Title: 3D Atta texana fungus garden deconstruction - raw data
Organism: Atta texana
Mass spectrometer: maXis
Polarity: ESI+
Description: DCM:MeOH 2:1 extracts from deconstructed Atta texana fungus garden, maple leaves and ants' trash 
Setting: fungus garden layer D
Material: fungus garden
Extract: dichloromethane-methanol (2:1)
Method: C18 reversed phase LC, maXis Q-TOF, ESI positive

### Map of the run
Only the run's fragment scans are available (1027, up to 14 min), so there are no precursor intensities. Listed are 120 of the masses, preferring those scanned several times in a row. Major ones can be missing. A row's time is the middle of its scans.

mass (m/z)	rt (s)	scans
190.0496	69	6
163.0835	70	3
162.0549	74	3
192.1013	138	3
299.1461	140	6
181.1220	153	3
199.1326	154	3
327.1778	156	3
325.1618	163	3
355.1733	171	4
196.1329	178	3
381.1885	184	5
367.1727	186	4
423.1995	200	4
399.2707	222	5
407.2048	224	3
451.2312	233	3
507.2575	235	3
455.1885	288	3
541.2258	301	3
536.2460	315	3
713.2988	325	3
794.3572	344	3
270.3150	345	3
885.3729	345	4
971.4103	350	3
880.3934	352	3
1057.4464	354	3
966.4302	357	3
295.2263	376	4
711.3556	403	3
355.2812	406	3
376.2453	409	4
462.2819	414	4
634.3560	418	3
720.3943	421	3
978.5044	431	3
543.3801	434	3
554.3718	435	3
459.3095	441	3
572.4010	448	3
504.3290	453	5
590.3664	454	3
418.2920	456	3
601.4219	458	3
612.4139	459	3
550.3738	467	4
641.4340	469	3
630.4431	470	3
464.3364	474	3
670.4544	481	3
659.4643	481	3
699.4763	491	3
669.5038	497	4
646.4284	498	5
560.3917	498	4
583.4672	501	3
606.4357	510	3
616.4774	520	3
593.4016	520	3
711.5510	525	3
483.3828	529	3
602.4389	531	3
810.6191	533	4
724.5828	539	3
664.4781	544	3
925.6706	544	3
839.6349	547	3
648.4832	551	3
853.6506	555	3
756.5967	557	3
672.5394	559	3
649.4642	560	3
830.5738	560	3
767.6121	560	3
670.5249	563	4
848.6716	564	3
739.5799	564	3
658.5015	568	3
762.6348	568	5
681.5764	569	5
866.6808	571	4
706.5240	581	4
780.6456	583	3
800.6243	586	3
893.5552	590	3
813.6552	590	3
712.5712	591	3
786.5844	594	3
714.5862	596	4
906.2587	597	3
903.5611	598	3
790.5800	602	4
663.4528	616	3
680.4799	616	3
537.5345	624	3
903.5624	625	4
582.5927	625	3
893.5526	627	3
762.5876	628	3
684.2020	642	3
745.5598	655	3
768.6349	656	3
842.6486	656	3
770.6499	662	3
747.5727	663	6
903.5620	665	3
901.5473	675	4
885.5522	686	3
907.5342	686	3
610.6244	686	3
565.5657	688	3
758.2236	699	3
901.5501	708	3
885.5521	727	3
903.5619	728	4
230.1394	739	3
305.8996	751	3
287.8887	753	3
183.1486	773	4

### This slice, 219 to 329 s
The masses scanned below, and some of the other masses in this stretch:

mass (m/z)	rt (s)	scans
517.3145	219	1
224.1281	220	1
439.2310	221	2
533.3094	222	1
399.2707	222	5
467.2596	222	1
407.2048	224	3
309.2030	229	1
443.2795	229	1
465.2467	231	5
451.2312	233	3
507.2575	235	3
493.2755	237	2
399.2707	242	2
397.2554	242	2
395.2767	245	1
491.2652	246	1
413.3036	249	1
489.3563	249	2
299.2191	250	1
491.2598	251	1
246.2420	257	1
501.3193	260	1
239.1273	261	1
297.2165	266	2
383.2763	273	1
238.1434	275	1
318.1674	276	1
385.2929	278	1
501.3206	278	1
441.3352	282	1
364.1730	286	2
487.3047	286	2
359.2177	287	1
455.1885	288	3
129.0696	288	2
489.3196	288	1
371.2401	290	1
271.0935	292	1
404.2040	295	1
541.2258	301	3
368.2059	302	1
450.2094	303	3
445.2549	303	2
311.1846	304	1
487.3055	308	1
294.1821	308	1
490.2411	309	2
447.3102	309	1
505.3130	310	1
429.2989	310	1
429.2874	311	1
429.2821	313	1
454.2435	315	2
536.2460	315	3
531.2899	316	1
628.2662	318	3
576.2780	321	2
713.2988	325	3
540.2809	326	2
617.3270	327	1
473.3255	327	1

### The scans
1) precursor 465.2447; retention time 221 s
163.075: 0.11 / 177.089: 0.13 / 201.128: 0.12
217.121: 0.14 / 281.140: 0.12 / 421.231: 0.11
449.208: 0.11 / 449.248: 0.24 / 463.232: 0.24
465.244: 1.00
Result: Tentative composition C23H38NaO8+.

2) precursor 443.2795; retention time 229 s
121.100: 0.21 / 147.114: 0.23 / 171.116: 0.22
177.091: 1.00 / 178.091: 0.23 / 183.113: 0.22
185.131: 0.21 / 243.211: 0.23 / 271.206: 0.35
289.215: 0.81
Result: Tentative composition C27H39O5+. Confidence 0.84.
Peak assignments:
  289.215 C19H29O2+
  271.206 C19H27O+
  243.211 C18H27+
  185.131 C14H17+
  177.091 C11H13O2+
  171.116 C13H15+
Chance of each structure for C27H38O5 [M+H]+:
  CC(=CCc1cc(O)cc(C)c1O)CC(=O)CC1(C)CCCC1(C)C(=O)C=CC(C)(C)O: 0.19
  CC(=CC(=O)CC(C)=CCc1cc(O)cc(C)c1O)CCCC(C)C(=O)C=CC(C)(C)O: 0.07
  C=C(CCC=C(C)C(O)C(O)C=C(C)C)C(=O)CCC1(C)CCc2cc(O)cc(C)c2O1: 0.05
  CC(=CC(=O)CC(C)=CCc1cc(O)cc(C)c1O)CCC=C(C)C(O)CC1OC1(C)C: 0.05
  none of these: 0.64

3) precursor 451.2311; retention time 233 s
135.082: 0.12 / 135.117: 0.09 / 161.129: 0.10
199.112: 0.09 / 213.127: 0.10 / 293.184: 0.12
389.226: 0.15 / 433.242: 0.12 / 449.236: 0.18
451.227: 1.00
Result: Tentative composition C22H36NaO8+. A better scan would help confirm this.

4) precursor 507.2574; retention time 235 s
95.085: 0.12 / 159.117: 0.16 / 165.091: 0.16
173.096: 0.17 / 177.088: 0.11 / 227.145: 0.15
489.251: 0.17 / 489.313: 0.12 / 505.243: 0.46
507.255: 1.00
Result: Tentative composition C27H39O9+. A better scan would help confirm this.

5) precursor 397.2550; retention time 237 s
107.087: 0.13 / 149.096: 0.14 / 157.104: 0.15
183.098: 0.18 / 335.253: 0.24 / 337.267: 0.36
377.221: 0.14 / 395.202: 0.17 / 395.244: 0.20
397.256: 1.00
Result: Low-mass fragments fit 149.096 C10H13O+.

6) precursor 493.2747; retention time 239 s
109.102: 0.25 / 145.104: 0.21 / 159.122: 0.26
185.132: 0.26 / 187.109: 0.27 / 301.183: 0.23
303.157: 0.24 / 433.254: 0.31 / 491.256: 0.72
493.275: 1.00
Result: Tentative composition C25H42NaO8+. A better scan would help confirm this.

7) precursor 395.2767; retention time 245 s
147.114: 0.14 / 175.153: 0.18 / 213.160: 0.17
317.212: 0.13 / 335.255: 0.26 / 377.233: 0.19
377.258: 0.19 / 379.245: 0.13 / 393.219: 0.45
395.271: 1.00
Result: Neutral losses: C2H4O2 to 335.255.

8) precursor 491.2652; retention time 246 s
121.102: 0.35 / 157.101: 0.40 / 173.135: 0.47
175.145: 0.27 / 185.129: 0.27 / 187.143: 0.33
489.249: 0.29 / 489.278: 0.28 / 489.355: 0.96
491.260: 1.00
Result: Low-mass fragments fit 157.101 C12H13+.

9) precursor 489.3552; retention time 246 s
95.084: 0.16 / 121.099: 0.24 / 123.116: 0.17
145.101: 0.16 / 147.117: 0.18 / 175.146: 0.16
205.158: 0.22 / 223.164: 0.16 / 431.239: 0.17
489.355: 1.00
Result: The ion is C30H49O5+.

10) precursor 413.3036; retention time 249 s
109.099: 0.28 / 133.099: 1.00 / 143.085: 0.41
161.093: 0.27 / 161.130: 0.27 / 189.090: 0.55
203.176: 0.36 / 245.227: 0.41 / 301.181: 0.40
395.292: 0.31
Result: Tentative composition C27H41O3+.

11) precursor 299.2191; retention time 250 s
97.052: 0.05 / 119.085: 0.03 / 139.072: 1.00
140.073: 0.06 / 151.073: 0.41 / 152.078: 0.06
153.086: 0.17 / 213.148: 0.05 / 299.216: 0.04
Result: C13H27N6O2+; most likely C13H26N6O2 as [M+H]+. No structure assigned. Confidence 0.94.
Chance of each structure for C13H26N6O2 [M+H]+:
  2-N,4-N-bis(butoxymethyl)-1,3,5-triazine-2,4,6-triamine, CCCCOCNc1nc(N)nc(NCOCCCC)n1: 0.42
  2-N,2-N-bis(butoxymethyl)-1,3,5-triazine-2,4,6-triamine, CCCCOCN(COCCCC)c1nc(N)nc(N)n1: 0.22
  none of these: 0.36

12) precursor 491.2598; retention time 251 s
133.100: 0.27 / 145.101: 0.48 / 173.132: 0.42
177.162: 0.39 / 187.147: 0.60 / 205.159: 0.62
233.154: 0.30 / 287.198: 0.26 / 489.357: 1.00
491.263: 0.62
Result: Tentative composition C25H40NaO8+. A better scan would help confirm this. Confidence 0.78.
Peak assignments:
  491.263 C25H40NaO8+ (precursor)
  287.198 C17H28NaO2+
  233.154 C15H21O2+
  205.159 C14H21O+
  187.147 C14H19+
  173.132 C13H17+
  145.101 C11H13+
  133.100 C10H13+

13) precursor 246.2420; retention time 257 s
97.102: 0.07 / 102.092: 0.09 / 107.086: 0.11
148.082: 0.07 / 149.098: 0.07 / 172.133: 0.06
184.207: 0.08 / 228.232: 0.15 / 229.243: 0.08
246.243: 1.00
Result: Tentative composition C14H32NO2+.

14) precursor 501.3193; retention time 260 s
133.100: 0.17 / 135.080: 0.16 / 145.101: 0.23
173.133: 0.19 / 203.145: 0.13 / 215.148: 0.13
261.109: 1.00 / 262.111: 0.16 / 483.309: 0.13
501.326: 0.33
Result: Tentative composition C30H45O6+. A better scan would help confirm this.

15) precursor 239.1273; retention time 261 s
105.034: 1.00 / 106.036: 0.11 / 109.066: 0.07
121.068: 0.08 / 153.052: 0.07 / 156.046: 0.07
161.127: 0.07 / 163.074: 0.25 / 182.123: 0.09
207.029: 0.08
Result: Tentative composition C13H19O4+. This spectrum alone may not be enough to confirm it. Confidence 0.75.
Peak assignments:
  105.034 C7H5O+
Chance of each structure for C13H18O4 [M+H]+:
  1-(2-hydroxypropoxy)propan-2-yl benzoate, CC(O)COCC(C)OC(=O)c1ccccc1: 0.08
  3-(3-hydroxypropoxy)propyl benzoate, O=C(OCCCOCCCO)c1ccccc1: 0.06
  2-(2-hydroxypropoxy)propyl benzoate, CC(O)COC(C)COC(=O)c1ccccc1: 0.05
  1-(1-hydroxypropan-2-yloxy)propan-2-yl benzoate, CC(CO)OCC(C)OC(=O)c1ccccc1: 0.03
  none of these: 0.78

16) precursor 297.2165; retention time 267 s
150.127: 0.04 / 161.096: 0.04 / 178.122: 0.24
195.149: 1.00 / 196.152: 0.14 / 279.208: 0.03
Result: C16H29N2O3+; most likely C16H28N2O3 as [M+H]+. No structure assigned. Confidence 0.79.
Peak assignments:
  195.149 C11H19N2O+
  178.122 C11H16NO+
  150.127 C10H16N+

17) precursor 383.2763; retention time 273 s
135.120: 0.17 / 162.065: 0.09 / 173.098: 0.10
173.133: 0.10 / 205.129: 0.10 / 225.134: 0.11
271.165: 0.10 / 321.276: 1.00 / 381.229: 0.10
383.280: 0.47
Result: Tentative composition C20H40NaO5+. Another ion of the same compound would help confirm this. Confidence 0.80.
Peak assignments:
  383.280 C20H40NaO5+ (precursor)
  321.276 C19H38NaO2+
  173.133 C13H17+

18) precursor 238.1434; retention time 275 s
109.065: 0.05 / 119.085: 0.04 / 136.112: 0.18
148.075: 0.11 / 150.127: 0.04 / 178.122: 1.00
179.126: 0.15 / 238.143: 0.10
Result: C13H20NO3+; most likely C13H19NO3 as [M+H]+. No structure assigned. Confidence 0.86.
Peak assignments:
  238.143 C13H20NO3+ (precursor)
  178.122 C11H16NO+
  148.075 C9H10NO+
  136.112 C9H14N+
  109.065 C7H9O+

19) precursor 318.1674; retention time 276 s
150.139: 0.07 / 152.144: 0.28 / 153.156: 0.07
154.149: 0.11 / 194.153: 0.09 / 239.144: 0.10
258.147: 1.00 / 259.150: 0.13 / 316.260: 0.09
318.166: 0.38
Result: Tentative composition C16H25NNaO4+. Confidence 0.81.
Peak assignments:
  318.166 C16H25NNaO4+ (precursor)
  152.144 C10H18N+

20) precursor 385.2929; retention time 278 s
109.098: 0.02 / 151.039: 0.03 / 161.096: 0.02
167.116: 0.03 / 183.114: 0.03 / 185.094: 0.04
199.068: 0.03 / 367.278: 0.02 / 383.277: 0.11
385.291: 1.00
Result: Not annotated.

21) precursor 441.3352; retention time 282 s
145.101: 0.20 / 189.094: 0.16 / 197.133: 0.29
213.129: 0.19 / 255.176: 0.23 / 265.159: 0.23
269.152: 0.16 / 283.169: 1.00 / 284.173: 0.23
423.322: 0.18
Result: The ion is C29H45O3+. Confidence 0.99.
Peak assignments:
  283.169 C19H23O2+
  269.152 C18H21O2+
  197.133 C15H17+
  145.101 C11H13+

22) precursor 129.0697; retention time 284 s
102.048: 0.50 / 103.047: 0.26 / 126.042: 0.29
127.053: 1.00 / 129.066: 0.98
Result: The ion is C10H9+. A better scan would help confirm this.

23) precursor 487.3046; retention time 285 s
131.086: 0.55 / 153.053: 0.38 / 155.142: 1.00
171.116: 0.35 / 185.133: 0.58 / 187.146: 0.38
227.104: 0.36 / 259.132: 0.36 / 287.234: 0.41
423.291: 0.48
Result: The ion is C29H43O6+. Confidence 0.97.
Peak assignments:
  423.291 C28H39O3+
  259.132 C16H19O3+
  185.133 C14H17+
  171.116 C13H15+
  155.142 C10H19O+
  131.086 C10H11+

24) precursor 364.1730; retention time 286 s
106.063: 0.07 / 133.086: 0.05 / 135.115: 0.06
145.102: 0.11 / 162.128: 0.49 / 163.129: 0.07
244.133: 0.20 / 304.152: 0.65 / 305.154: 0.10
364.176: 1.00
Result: Neutral losses: C2H4O2 to 304.152. Low-mass fragments fit 162.128 C11H16N+, 133.086 C6H13O3+.

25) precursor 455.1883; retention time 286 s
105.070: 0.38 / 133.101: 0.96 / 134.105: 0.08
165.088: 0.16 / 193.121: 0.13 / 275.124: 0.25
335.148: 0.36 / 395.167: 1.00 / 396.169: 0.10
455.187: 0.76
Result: C20H32NaO10+; most likely C20H32O10 as [M+Na]+. No structure assigned. A better scan would help confirm this. Confidence 0.81.
Peak assignments:
  455.187 C20H32NaO10+ (precursor)
  395.167 C18H28NaO8+
  335.148 C18H23O6+
  275.124 C14H20NaO4+
  193.121 C12H17O2+
  165.088 C8H14NaO2+
  133.101 C10H13+
  105.070 C8H9+

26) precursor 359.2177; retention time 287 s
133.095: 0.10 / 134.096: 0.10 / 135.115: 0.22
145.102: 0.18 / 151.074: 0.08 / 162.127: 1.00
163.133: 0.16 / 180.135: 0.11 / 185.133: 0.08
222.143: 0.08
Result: Tentative composition C17H31N2O6+. Another ion of the same compound would help confirm this. Confidence 0.65.
Peak assignments:
  185.133 C14H17+
  163.133 C8H19O3+
  162.127 C11H16N+
  145.102 C11H13+
  134.096 C9H12N+

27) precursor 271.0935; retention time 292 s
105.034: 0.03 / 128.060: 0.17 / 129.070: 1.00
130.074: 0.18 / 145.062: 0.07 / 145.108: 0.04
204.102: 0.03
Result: C14H16NaO4+; most likely C14H16O4 as [M+Na]+. No structure assigned. Confidence 0.91.
Peak assignments:
  145.062 C8H10NaO+
  129.070 C10H9+
Chance of each structure for C14H16O4 [M+Na]+:
  [(E)-2-acetyloxy-4-phenylbut-3-enyl] acetate, CC(=O)OCC(C=Cc1ccccc1)OC(C)=O: 0.12
  (1-acetyloxy-1-phenylbut-3-en-2-yl) acetate, C=CC(OC(C)=O)C(OC(C)=O)c1ccccc1: 0.04
  none of these: 0.84

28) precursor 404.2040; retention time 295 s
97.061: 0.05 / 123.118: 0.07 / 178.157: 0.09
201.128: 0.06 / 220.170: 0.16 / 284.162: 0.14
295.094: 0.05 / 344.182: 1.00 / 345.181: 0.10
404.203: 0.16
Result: Tentative composition C20H31NNaO6+. Confidence 0.61.
Peak assignments:
  404.203 C20H31NNaO6+ (precursor)
  344.182 C18H27NNaO4+
  284.162 C16H23NNaO2+
  220.170 C14H22NO+
  201.128 C14H17O+
  178.157 C10H21NNa+

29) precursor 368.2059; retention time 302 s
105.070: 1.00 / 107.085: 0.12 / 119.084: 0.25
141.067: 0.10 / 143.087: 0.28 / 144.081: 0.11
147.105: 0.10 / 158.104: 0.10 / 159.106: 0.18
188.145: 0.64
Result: Tentative composition C19H30NO6+.

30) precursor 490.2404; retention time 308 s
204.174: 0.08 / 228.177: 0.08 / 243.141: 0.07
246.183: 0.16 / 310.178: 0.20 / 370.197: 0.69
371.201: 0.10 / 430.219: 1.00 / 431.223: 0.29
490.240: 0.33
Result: Tentative composition C24H37NNaO8+. Confidence 0.74.
Peak assignments:
  490.240 C24H37NNaO8+ (precursor)
  430.219 C22H33NNaO6+
  370.197 C20H29NNaO4+
  310.178 C18H25NNaO2+
  246.183 C14H25NNaO+
  204.174 C14H22N+

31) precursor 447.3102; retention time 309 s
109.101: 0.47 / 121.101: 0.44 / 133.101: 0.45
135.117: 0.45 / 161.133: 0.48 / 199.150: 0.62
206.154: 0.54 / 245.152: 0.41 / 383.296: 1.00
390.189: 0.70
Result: The ion is C27H43O5+. Confidence 0.96.
Peak assignments:
  383.296 C26H39O2+
  161.133 C12H17+
  135.117 C10H15+
  133.101 C10H13+
  121.101 C9H13+
  109.101 C8H13+

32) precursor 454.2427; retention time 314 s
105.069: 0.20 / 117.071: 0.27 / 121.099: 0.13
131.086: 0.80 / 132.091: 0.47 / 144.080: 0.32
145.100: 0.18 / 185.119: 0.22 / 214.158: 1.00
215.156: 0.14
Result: Tentative composition C23H36NO8+. A better scan would help confirm this. Confidence 0.80.
Peak assignments:
  214.158 C15H20N+
  131.086 C10H11+
  105.069 C8H9+

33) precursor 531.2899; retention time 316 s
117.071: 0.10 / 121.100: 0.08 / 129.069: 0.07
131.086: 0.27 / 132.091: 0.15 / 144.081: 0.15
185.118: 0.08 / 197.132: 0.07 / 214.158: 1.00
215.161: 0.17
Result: Low-mass fragments fit 144.081 C10H10N+, 131.086 C10H11+, 129.069 C10H9+.

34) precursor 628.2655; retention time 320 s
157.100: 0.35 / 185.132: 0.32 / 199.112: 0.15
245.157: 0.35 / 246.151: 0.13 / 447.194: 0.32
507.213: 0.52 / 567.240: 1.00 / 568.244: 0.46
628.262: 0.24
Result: Unassigned.

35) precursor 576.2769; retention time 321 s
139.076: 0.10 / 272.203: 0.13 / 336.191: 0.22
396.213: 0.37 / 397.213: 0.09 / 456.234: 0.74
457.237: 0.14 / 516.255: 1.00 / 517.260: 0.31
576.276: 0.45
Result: Tentative composition C29H39N5NaO6+. A better scan would help confirm this. Confidence 0.78.
Peak assignments:
  576.276 C29H39N5NaO6+ (precursor)
  516.255 C27H35N5NaO4+
  336.191 C17H26N3O4+
  139.076 C8H11O2+

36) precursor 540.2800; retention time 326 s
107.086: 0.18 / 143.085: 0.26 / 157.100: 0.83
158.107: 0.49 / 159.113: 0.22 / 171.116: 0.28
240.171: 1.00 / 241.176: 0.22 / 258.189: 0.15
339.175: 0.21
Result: Tentative composition C27H42NO10+. A better scan would help confirm this. Confidence 0.84.
Peak assignments:
  157.100 C12H13+
  143.085 C11H11+
  107.086 C8H11+

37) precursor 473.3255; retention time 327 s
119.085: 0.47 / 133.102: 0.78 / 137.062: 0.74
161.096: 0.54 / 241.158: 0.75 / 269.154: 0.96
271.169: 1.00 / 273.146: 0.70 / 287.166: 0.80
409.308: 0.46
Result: The ion is C29H45O5+. Confidence 0.99.
Peak assignments:
  409.308 C28H41O2+
  271.169 C18H23O2+
  269.154 C18H21O2+
  241.158 C17H21O+
  161.096 C11H13O+
  119.085 C9H11+

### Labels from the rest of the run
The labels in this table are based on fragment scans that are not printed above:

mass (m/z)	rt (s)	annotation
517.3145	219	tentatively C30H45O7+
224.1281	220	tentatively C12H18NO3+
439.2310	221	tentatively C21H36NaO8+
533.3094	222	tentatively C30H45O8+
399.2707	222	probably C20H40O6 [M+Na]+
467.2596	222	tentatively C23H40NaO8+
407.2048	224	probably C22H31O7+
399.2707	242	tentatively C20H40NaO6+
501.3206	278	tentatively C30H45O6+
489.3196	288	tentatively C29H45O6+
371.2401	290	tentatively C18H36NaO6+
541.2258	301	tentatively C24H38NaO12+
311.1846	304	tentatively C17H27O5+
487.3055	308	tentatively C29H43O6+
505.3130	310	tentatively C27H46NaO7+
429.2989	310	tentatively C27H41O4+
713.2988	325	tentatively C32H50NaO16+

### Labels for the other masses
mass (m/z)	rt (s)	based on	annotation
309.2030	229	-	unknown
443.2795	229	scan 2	tentatively C27H39O5+
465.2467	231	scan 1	tentatively C23H38NaO8+
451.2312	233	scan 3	tentatively C22H36NaO8+
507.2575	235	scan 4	tentatively C27H39O9+
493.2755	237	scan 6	tentatively C25H42NaO8+
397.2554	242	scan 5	unknown
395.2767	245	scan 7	unknown
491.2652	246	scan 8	unknown
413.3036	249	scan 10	tentatively C27H41O3+
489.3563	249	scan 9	probably C30H49O5+
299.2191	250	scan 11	probably C13H26N6O2 [M+H]+
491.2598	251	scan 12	tentatively C25H40NaO8+
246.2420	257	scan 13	tentatively C14H32NO2+
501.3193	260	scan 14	tentatively C30H45O6+
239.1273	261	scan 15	tentatively C13H19O4+
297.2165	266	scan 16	probably C16H28N2O3 [M+H]+
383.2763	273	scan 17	tentatively C20H40NaO5+
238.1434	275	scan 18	probably C13H19NO3 [M+H]+
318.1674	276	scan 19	tentatively C16H25NNaO4+
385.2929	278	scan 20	unknown
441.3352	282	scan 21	C29H45O3+
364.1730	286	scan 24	unknown
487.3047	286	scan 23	C29H43O6+
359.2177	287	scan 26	tentatively C17H31N2O6+
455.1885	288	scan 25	probably C20H32O10 [M+Na]+
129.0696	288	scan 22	probably C10H9+
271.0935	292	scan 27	probably C14H16O4 [M+Na]+
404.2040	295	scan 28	tentatively C20H31NNaO6+
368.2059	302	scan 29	tentatively C19H30NO6+
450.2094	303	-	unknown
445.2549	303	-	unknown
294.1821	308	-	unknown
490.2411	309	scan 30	tentatively C24H37NNaO8+
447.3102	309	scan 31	C27H43O5+
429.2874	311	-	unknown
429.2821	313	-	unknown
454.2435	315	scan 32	tentatively C23H36NO8+
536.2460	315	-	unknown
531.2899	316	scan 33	unknown
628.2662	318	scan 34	unknown
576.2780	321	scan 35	tentatively C29H39N5NaO6+
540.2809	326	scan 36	tentatively C27H42NO10+
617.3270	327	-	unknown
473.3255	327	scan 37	C29H45O5+